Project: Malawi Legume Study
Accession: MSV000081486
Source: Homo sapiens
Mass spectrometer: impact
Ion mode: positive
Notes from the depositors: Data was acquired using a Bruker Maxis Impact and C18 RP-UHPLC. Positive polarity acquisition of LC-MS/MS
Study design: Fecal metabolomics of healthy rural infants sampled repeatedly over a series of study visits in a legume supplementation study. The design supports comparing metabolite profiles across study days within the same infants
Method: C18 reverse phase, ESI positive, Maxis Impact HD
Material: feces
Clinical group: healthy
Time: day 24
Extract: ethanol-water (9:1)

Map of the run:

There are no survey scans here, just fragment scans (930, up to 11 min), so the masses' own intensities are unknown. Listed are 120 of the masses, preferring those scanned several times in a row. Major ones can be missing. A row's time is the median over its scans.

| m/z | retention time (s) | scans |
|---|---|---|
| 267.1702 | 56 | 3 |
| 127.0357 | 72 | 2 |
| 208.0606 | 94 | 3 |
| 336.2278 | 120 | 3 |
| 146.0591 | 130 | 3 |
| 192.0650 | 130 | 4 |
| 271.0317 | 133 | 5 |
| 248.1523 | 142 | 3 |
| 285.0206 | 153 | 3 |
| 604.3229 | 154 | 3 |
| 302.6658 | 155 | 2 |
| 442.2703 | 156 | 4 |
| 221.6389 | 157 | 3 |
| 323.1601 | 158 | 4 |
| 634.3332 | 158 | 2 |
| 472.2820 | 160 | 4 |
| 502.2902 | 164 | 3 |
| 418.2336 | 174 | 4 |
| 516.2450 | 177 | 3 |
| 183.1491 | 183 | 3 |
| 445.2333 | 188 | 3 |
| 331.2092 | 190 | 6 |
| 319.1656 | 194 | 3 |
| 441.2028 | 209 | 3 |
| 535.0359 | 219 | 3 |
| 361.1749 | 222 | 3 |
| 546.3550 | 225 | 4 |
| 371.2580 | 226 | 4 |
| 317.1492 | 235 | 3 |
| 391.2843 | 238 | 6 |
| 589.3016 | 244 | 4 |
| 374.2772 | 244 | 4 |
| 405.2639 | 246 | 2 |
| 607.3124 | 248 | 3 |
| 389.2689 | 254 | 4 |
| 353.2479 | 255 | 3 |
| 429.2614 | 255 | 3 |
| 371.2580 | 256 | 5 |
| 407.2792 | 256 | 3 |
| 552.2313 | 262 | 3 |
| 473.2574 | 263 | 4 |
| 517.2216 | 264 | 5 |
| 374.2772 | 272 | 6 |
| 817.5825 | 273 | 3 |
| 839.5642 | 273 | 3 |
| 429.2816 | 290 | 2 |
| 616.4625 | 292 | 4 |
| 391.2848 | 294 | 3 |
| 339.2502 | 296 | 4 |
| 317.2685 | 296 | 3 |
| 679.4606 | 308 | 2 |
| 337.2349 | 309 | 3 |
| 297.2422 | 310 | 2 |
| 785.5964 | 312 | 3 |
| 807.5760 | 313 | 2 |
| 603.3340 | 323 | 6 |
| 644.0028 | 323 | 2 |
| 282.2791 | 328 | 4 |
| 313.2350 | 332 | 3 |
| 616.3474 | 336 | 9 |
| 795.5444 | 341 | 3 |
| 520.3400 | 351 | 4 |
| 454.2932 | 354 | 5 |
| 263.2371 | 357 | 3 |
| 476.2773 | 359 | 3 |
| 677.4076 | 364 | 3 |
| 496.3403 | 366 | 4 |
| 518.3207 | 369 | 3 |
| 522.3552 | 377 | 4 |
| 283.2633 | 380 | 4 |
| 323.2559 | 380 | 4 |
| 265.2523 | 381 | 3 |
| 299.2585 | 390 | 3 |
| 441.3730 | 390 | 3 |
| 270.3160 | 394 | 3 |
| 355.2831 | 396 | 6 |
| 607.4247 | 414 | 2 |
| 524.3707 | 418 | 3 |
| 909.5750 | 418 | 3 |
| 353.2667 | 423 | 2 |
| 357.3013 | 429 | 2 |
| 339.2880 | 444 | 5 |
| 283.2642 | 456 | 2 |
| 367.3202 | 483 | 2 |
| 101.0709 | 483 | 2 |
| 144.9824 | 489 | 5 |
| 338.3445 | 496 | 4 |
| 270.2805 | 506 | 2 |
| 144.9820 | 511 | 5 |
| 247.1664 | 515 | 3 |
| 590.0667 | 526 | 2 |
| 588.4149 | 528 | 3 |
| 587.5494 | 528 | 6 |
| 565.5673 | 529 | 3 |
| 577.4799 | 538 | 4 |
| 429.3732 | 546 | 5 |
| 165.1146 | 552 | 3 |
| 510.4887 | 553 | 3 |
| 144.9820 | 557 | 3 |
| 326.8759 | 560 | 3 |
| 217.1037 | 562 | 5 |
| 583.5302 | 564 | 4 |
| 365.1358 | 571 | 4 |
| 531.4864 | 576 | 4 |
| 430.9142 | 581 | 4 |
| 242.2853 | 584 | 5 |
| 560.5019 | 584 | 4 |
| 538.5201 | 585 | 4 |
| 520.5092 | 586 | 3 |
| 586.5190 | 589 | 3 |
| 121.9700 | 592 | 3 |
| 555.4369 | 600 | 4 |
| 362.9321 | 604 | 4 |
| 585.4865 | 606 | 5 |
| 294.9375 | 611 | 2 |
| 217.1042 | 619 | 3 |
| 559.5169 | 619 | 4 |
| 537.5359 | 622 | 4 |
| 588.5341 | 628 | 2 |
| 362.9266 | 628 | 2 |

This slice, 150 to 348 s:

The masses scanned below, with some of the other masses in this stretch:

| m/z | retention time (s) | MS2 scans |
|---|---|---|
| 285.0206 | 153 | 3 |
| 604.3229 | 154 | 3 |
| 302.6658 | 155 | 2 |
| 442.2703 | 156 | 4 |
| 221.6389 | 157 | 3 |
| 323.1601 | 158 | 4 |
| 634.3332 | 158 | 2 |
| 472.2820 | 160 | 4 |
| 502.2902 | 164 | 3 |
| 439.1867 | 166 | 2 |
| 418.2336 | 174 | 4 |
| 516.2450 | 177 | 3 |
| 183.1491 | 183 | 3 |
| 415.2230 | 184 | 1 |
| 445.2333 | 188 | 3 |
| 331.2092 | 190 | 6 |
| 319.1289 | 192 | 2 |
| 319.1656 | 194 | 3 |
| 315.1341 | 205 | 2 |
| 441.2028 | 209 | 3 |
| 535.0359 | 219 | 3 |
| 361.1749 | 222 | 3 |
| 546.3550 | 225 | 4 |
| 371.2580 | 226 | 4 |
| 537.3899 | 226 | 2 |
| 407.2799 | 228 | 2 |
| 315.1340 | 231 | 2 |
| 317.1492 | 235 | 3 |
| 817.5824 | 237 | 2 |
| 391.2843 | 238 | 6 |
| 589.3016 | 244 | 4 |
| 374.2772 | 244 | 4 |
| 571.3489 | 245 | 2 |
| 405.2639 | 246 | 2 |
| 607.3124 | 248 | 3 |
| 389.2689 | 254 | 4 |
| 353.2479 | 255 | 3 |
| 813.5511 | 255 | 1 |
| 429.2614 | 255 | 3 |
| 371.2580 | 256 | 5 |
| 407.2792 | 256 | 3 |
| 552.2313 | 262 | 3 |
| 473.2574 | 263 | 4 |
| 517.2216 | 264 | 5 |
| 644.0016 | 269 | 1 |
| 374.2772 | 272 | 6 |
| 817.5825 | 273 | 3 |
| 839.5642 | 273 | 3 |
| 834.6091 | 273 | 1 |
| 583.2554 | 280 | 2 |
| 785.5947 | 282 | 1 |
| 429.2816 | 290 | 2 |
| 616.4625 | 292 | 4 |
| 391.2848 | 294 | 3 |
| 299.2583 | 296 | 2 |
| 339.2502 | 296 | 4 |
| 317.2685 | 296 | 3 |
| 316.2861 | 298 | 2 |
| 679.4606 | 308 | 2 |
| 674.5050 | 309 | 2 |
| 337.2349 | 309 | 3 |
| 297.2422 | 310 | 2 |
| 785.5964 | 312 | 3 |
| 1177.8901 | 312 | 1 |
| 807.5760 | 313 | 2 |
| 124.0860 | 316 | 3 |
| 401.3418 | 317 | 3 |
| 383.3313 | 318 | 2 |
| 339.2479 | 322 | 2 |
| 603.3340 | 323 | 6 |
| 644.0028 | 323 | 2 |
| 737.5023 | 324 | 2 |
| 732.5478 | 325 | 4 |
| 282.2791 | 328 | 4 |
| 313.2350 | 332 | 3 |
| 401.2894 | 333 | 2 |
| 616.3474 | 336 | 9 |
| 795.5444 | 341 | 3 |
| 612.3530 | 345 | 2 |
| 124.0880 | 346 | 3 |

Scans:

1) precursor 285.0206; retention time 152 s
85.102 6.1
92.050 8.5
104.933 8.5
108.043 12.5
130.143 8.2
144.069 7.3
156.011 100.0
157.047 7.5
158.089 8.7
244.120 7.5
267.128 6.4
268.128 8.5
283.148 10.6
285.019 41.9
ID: [M+H]+ of C10H9ClN4O2S; best candidate, uncertain: Sulfachloropyridazine, Nc1ccc(S(=O)(=O)Nc2ccc(Cl)nn2)cc1. Estimated probability 0.56. Class: Benzene and substituted derivatives.
Assigned peaks:
285.019 precursor
156.011 C6H6NO2S+
92.050 C6H6N+
Possible structures for C10H9ClN4O2S [M+H]+ (probability):
Sulfachloropyridazine, Nc1ccc(S(=O)(=O)Nc2ccc(Cl)nn2)cc1 0.56
Sulfaclozine, Nc1ccc(S(=O)(=O)Nc2cncc(Cl)n2)cc1 0.37
something else 0.07

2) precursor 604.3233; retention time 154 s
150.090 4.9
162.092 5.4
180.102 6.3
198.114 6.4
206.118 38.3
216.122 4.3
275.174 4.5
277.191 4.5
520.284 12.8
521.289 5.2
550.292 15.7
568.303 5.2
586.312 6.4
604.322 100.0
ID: Losses from the precursor: H2O to 586.312, 2 H2O to 568.303, 3 H2O to 550.292. Tentative formulas, best first: C29H51NO10P+, score 0.66; C31H46N3O9+, score 0.18. Top candidate: [M+H]+ of C29H50NO10P. Under C29H51NO10P+: fragment formulas: 586.312 C29H49NO9P+, 568.303 C29H47NO8P+, 550.292 C29H45NO7P+, 520.284 C28H43NO6P+, 277.191 C14H30O3P+, 216.122 C10H18NO4+, 206.118 C12H16NO2+, 198.114 C10H16NO3+, 180.102 C10H14NO2+, 162.092 C10H12NO+, 150.090 C9H12NO+. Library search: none.

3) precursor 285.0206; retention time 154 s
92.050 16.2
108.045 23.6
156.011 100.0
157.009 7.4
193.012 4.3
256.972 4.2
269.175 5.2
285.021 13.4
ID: [M+H]+ of C10H9ClN4O2S, probably Sulfachloropyridazine, Nc1ccc(S(=O)(=O)Nc2ccc(Cl)nn2)cc1. Estimated probability 0.72. Class: Benzene and substituted derivatives.
Assigned peaks:
285.021 precursor
156.011 C6H6NO2S+ (*S(=O)(=O)c1ccc(N)cc1)
108.045 C6H6NO+
92.050 C6H6N+ (*c1ccc(N)cc1)
Possible structures for C10H9ClN4O2S [M+H]+ (probability):
Sulfachloropyridazine, Nc1ccc(S(=O)(=O)Nc2ccc(Cl)nn2)cc1 0.72
Sulfaclozine, Nc1ccc(S(=O)(=O)Nc2cncc(Cl)n2)cc1 0.09
something else 0.19

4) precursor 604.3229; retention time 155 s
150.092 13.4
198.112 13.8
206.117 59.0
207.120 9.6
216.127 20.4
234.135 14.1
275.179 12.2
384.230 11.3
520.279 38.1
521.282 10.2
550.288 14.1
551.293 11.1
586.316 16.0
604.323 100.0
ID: Losses from the precursor: 3 H2O to 550.288. Tentative formulas, best first: C31H46N3O9+, score 0.26. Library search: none.

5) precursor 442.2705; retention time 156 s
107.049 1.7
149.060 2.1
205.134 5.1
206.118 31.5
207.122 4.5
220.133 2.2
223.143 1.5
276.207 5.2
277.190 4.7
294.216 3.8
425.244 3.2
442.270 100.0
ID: Ion C25H36N3O4+, likely [M+H]+ of C25H35N3O4; structure open. Estimated probability 0.88. Class: Phenols.
Assigned peaks:
442.270 precursor
425.244 C25H33N2O4+ (loss of NH3)
294.216 C16H28N3O2+
277.190 C16H25N2O2+
276.207 C16H26N3O+
223.143 C12H19N2O2+
220.133 C13H18NO2+
206.118 C12H16NO2+
205.134 C12H17N2O+
149.060 C9H9O2+
107.049 C7H7O+
Possible structures for C25H35N3O4 [M+H]+ (probability):
NCCCCN(CCCNC(=O)CCc1ccc(O)cc1)C(=O)CCc1ccc(O)cc1 (in silico) 0.11
O=C(CCc1ccc(O)cc1)NCCCCNCCCNC(=O)CCc1ccc(O)cc1 (in silico) 0.05
something else 0.84

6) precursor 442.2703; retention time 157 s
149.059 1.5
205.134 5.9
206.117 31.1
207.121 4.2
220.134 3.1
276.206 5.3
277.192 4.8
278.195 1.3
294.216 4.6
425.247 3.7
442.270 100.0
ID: Ion C25H36N3O4+, likely [M+H]+ of C25H35N3O4; structure open. Estimated probability 0.88. Class: Phenols.
Assigned peaks:
442.270 precursor
425.247 C25H33N2O4+ (loss of NH3)
294.216 C16H28N3O2+
277.192 C16H25N2O2+
276.206 C16H26N3O+
220.134 C13H18NO2+
206.117 C12H16NO2+
205.134 C12H17N2O+
149.059 C9H9O2+
Possible structures for C25H35N3O4 [M+H]+ (probability):
NCCCCN(CCCNC(=O)CCc1ccc(O)cc1)C(=O)CCc1ccc(O)cc1 (in silico) 0.11
O=C(CCc1ccc(O)cc1)NCCCCNCCCNC(=O)CCc1ccc(O)cc1 (in silico) 0.05
something else 0.84

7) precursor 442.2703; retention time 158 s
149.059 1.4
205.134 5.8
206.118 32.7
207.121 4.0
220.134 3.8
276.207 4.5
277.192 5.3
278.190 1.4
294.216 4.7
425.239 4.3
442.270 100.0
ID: Ion C25H36N3O4+, likely [M+H]+ of C25H35N3O4; structure open. Estimated probability 0.88. Class: Phenols.
Assigned peaks:
442.270 precursor
294.216 C16H28N3O2+
278.190 C20H24N+
277.192 C16H25N2O2+
276.207 C16H26N3O+
220.134 C13H18NO2+
206.118 C12H16NO2+
205.134 C12H17N2O+
149.059 C9H9O2+
Possible structures for C25H35N3O4 [M+H]+ (probability):
NCCCCN(CCCNC(=O)CCc1ccc(O)cc1)C(=O)CCc1ccc(O)cc1 (in silico) 0.11
O=C(CCc1ccc(O)cc1)NCCCCNCCCNC(=O)CCc1ccc(O)cc1 (in silico) 0.05
something else 0.84

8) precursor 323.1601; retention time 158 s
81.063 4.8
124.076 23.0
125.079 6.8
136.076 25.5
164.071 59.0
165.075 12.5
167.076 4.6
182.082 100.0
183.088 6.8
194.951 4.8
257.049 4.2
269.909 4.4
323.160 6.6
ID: Tentative composition C16H23N2O5+. Estimated probability 0.51.
Assigned peaks:
323.160 precursor
182.082 C9H12NO3+
164.071 C9H10NO2+
136.076 C8H10NO+
124.076 C7H10NO+

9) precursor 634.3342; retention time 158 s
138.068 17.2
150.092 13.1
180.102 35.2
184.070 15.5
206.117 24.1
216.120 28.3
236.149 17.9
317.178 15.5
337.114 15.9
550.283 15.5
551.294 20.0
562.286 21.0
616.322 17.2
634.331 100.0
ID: Losses from the precursor: H2O to 616.322. By mass alone: 150.092 C9H12NO+. Tentative formulas, best first: C35H49NNaO8+, score 0.15. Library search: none.

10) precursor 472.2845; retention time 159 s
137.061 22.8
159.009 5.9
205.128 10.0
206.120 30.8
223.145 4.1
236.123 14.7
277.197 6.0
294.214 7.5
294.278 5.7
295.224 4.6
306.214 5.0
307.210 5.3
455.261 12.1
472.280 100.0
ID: Tentative composition C26H38N3O5+. This scan alone may not settle the call.

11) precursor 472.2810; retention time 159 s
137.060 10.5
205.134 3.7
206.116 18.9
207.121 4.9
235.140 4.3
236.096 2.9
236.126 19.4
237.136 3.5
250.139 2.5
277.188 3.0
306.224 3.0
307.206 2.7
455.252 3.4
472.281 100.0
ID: Ion C26H38N3O5+, likely [M+H]+ of C26H37N3O5; structure open. Estimated probability 0.88. Class: Phenols. This scan alone may not settle the call.
Assigned peaks:
472.281 precursor
455.252 C26H35N2O5+ (loss of NH3)
307.206 C22H27O+
306.224 C22H28N+
250.139 C9H20N3O5+
236.126 C8H18N3O5+
205.134 C12H17N2O+
137.060 C8H9O2+

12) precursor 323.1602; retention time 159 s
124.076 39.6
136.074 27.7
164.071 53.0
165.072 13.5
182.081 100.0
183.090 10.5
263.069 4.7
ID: Tentative composition C16H23N2O5+. Estimated probability 0.51.
Assigned peaks:
182.081 C9H12NO3+
164.071 C9H10NO2+
124.076 C7H10NO+

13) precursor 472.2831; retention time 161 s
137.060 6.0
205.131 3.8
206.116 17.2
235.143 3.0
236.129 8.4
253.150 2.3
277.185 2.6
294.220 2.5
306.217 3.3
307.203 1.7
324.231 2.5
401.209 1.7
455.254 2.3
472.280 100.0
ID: Tentative composition C26H38N3O5+. Estimated probability 0.64.
Assigned peaks:
472.280 precursor
455.254 C26H35N2O5+ (loss of NH3)
401.209 C22H29N2O5+ (loss of C4H9N)
306.217 C17H28N3O2+
236.129 C13H18NO3+
235.143 C13H19N2O2+
206.116 C12H16NO2+
137.060 C8H9O2+
Possible structures for C26H37N3O5 [M+H]+ (probability):
COc1cc(CCC(=O)NCCCN(CCCCN)C(=O)CCc2ccc(O)cc2)ccc1O (in silico) 0.07
COc1cc(CCC(=O)NCCCCNCCCNC(=O)CCc2ccc(O)cc2)ccc1O (in silico) 0.03
something else 0.90

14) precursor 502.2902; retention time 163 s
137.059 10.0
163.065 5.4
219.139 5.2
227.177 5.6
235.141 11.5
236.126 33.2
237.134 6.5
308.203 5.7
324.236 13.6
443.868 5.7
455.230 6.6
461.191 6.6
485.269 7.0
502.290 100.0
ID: Tentative composition C27H40N3O6+. This scan alone may not settle the call.

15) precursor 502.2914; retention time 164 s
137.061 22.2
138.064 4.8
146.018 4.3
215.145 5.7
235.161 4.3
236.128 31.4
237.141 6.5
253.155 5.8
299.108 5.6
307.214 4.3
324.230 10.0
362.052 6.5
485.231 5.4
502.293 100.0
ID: Tentative composition C27H40N3O6+. Estimated probability 0.54.
Assigned peaks:
502.293 precursor
307.214 C15H31O6+
253.155 C13H21N2O3+
236.128 C13H18NO3+
215.145 C15H19O+

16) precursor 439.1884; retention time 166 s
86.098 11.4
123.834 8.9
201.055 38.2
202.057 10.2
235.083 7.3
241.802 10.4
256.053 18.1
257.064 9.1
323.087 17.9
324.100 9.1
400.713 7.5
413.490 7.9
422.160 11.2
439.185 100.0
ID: Tentative composition C24H27N2O6+. This scan alone may not settle the call.

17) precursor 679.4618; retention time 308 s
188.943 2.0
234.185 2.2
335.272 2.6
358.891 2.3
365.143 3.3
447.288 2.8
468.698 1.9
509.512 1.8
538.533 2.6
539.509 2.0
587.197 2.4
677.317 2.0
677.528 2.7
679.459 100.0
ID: Tentative composition C33H68NaO12+. This ion alone may not settle the call.

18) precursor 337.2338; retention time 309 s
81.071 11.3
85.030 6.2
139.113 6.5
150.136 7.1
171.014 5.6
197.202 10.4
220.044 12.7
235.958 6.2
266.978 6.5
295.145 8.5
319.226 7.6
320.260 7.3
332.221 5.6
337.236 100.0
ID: Tentative composition C18H34NaO4+. This ion alone may not settle the call.

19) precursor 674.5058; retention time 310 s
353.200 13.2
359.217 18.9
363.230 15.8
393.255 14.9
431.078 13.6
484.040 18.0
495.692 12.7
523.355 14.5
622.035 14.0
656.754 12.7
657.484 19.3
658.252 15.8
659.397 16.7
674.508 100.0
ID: Tentative composition C33H72NO12+. This scan alone may not settle the call.

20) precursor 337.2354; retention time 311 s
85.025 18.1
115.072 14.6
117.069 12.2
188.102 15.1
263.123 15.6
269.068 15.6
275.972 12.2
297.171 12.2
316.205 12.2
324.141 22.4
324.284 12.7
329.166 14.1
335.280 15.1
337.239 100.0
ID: Tentative composition C20H33O4+. This scan alone may not settle the call.

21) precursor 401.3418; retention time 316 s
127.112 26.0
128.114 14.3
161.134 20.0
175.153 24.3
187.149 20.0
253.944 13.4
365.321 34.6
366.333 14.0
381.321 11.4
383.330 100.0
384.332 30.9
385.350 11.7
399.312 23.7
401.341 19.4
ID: The ion is C27H45O2+.

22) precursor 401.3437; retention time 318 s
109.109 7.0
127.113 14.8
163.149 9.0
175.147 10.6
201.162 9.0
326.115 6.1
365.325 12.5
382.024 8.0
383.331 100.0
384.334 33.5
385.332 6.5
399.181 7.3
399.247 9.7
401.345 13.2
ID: Ion C27H45O2+, likely [M+H]+ of C27H44O2; structure open. Estimated probability 0.84.
Assigned peaks:
401.345 precursor
383.331 C27H43O+ (loss of H2O)
163.149 C12H19+
Possible structures for C27H44O2 [M+H]+ (probability):
alfacalcidol, C=C1C(=CC=C2CCCC3(C)C2CCC3C(C)CCCC(C)C)CC(O)CC1O 0.46
cholesta-5,7-dien-3beta,25-diol, CC(CCCC(C)(C)O)C1CCC2C3=CC=C4CC(O)CCC4(C)C3CCC21C 0.04
cholesta-5,7-dien-3beta,24S-diol, CC(C)C(O)CCC(C)C1CCC2C3=CC=C4CC(O)CCC4(C)C3CCC21C 0.04
something else 0.46

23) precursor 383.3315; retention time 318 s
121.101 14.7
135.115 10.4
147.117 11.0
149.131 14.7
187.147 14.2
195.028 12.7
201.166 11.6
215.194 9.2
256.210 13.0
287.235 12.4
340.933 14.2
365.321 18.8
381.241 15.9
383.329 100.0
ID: Tentative composition C27H43O+.

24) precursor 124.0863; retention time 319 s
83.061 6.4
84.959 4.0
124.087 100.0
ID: Tentative composition C6H10N3+. This scan alone may not settle the call. Estimated probability 0.87.
Assigned peaks:
124.087 precursor
83.061 C4H7N2+ (loss of C2H3N)

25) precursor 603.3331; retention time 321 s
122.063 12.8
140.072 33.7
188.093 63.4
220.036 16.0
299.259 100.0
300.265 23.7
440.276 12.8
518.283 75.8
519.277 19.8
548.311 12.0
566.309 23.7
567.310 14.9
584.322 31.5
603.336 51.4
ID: Losses from the precursor: 2 H2O to 567.310. By mass alone: 140.072 C7H10NO2+. No confident formula. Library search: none.

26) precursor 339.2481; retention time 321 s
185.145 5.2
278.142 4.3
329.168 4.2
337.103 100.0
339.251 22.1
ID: Tentative composition C18H36NaO4+. This scan alone may not settle the call. Much of the strong signal is not assigned to this ion.

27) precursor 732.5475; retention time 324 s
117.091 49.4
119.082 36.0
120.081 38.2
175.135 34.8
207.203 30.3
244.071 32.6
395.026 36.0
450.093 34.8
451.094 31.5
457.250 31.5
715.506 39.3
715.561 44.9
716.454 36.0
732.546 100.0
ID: Tentative composition C36H78NO13+. This scan alone may not settle the call. Much of the strong signal is not assigned to this ion.

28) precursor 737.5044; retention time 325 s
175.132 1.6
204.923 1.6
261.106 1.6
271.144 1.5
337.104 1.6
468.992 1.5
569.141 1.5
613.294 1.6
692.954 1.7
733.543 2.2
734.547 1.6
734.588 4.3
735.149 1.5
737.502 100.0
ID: The ion is C36H74NaO13+. This ion alone may not settle the call.

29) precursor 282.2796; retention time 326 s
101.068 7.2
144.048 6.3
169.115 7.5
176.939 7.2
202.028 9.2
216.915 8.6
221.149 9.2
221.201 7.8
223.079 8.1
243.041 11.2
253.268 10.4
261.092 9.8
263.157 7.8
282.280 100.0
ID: Tentative composition C18H36NO+.

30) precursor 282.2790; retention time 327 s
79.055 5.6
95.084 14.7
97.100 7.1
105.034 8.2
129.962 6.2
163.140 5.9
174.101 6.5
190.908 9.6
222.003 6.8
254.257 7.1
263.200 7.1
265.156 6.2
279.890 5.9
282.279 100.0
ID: Tentative composition C18H36NO+.

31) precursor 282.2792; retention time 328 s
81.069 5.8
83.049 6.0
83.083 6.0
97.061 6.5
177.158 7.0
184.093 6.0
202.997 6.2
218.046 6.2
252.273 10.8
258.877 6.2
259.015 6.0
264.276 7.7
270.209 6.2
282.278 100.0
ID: The ion is C18H36NO+. This scan alone may not settle the call.

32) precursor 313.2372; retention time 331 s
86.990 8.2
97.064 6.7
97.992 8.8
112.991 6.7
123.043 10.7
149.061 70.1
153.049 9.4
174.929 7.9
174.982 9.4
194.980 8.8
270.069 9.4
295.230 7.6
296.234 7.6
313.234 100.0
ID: Tentative formulas, best first: C18H33O4+, score 0.36. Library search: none.

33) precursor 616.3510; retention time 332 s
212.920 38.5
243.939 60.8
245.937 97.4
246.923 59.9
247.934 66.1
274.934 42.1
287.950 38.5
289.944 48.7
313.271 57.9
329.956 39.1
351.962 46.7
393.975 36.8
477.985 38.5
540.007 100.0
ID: Tentative composition C27H55NO12P+. This scan alone may not settle the call. Much of the strong signal is not assigned to this ion.

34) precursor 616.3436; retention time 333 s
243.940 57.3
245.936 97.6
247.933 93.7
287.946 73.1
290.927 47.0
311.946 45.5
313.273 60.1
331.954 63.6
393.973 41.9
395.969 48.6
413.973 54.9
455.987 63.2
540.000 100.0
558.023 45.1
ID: Tentative composition C27H55NO12P+. This scan alone may not settle the call. Much of the strong signal is not assigned to this ion.

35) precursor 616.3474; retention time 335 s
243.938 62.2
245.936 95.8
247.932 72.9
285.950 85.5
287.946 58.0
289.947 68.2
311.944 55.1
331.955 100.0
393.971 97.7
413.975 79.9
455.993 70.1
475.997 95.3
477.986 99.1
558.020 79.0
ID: The ion is C27H55NO12P+. This scan alone may not settle the call. Much of the strong signal is not assigned to this ion.

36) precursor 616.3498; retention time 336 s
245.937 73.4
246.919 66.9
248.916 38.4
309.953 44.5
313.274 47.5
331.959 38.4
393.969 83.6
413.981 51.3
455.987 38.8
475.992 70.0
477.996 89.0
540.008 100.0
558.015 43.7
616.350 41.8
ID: Tentative composition C27H55NO12P+. This scan alone may not settle the call. Much of the strong signal is not assigned to this ion.

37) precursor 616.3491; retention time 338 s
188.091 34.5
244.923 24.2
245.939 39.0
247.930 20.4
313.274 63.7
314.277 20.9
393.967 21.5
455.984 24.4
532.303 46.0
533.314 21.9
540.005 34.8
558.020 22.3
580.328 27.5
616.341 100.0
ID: Ion C27H55NO12P+, likely [M+H]+ of C27H54NO12P; structure open.

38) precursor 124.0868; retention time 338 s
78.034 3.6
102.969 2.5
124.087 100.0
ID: Ion C6H10N3+, likely [M+H]+ of C6H9N3; structure open. This scan alone may not settle the call. Estimated probability 0.84.
Assigned peaks:
124.087 precursor
78.034 C5H4N+ (loss of CH6N2)
Possible structures for C6H9N3 [M+H]+ (probability):
3,3'-Iminobispropanenitrile, N#CCCNCCC#N 0.22
1,2-dimethyl-6-methylidene-1,3,5-triazine, C=C1N=CN=C(C)N1C 0.03
something else 0.75

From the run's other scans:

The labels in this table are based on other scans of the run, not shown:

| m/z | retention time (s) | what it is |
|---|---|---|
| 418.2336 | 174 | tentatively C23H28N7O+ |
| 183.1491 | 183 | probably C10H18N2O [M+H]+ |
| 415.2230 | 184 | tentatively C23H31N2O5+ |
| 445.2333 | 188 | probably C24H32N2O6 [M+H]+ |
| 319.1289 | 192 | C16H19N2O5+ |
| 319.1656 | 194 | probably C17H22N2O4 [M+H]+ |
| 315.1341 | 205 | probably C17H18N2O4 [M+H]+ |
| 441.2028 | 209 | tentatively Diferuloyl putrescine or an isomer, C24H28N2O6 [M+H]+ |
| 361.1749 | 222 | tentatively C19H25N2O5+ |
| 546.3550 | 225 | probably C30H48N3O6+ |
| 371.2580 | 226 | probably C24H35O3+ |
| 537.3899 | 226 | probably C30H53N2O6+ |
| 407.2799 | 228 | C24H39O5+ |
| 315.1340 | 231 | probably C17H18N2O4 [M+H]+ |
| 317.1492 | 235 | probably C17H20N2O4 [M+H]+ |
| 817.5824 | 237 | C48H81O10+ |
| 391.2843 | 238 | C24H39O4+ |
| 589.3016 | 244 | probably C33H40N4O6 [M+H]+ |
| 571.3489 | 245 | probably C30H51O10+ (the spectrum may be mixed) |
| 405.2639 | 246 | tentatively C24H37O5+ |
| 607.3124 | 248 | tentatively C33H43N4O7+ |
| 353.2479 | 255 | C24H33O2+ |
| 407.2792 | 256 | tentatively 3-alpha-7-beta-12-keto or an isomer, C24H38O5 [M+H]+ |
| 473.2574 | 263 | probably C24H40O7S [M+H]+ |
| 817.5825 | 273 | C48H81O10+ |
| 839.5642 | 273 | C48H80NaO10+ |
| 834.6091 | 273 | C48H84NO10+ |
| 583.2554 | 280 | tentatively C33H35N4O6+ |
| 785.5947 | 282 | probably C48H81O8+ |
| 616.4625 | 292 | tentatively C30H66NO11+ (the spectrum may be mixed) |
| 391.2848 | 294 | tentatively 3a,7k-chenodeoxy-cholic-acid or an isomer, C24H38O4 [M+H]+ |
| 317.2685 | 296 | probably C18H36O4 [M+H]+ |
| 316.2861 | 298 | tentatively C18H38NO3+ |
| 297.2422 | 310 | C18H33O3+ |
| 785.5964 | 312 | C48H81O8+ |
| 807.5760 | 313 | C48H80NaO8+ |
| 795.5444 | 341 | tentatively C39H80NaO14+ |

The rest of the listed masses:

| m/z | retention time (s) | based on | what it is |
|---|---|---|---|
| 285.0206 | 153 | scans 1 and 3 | likely Sulfachloropyridazine, C10H9ClN4O2S [M+H]+, often an added standard |
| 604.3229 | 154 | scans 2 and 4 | unassigned |
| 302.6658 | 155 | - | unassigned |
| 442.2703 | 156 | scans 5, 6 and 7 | probably C25H35N3O4 [M+H]+ |
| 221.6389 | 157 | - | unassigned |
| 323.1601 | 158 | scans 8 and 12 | tentatively C16H23N2O5+ |
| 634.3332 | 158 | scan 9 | unassigned |
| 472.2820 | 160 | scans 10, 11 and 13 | probably C26H37N3O5 [M+H]+ |
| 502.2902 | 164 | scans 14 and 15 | tentatively C27H40N3O6+ |
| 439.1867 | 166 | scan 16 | tentatively C24H27N2O6+ |
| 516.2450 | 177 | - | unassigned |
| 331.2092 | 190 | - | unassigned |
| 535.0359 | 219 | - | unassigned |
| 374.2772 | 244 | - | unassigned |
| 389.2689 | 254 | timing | probably [M+H-H2O]+ of the molecule that gives 407.2792 (tentatively 3-alpha-7-beta-12-keto or an isomer) |
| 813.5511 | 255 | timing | probably [2M+H]+ of the molecule that gives 407.2792 (tentatively 3-alpha-7-beta-12-keto or an isomer) |
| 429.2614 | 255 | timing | probably [M+Na]+ of the molecule that gives 407.2792 (tentatively 3-alpha-7-beta-12-keto or an isomer) |
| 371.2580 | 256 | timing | probably [M+H-2H2O]+ of the molecule that gives 407.2792 (tentatively 3-alpha-7-beta-12-keto or an isomer) |
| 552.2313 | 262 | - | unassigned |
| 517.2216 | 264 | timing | probably [M+2Na-H]+ of the molecule that gives 473.2574 (C24H40O7S) |
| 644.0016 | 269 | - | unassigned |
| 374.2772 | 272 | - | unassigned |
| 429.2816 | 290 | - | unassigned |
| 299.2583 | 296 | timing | probably [M+H-H2O]+ of the molecule that gives 317.2685 (C18H36O4) |
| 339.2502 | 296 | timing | probably [M+Na]+ of the molecule that gives 317.2685 (C18H36O4) |
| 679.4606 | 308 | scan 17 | tentatively C33H68NaO12+ |
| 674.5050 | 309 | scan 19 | tentatively C33H72NO12+ |
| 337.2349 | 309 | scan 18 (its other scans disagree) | tentatively C18H34NaO4+ |
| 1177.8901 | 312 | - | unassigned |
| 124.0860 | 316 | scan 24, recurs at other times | tentatively C6H10N3+ (perhaps background, or a peak's tail) |
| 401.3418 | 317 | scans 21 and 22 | probably C27H44O2 [M+H]+ |
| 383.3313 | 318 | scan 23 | tentatively C27H43O+ |
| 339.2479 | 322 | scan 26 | tentatively C18H36NaO4+ (the spectrum may be mixed) |
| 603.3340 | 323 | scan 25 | unassigned |
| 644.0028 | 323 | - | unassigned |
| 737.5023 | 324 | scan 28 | probably C36H74NaO13+ |
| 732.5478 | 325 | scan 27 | tentatively C36H78NO13+ (the spectrum may be mixed) |
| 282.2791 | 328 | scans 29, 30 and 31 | tentatively C18H36NO+ |
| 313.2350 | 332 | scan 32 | unassigned |
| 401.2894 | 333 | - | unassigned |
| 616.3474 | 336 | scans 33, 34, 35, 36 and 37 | probably C27H54NO12P [M+H]+ |
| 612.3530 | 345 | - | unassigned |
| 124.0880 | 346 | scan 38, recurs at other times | probably C6H9N3 [M+H]+ (perhaps background, or a peak's tail) |

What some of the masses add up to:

- At 256 s, 5 masses probably come from one molecule, tentatively 3-alpha-7-beta-12-keto or an isomer (C24H38O5): 407.2792 [M+H]+, 429.2614 [M+Na]+, 389.2689 [M+H-H2O]+, 371.2580 [M+H-2H2O]+ and 813.5511 [2M+H]+.
- At 263 s, 2 masses probably come from one molecule, C24H40O7S: 473.2574 [M+H]+ and 517.2216 [M+2Na-H]+.
- At 296 s, 3 masses probably come from one molecule, C18H36O4: 317.2685 [M+H]+, 339.2502 [M+Na]+ and 299.2583 [M+H-H2O]+.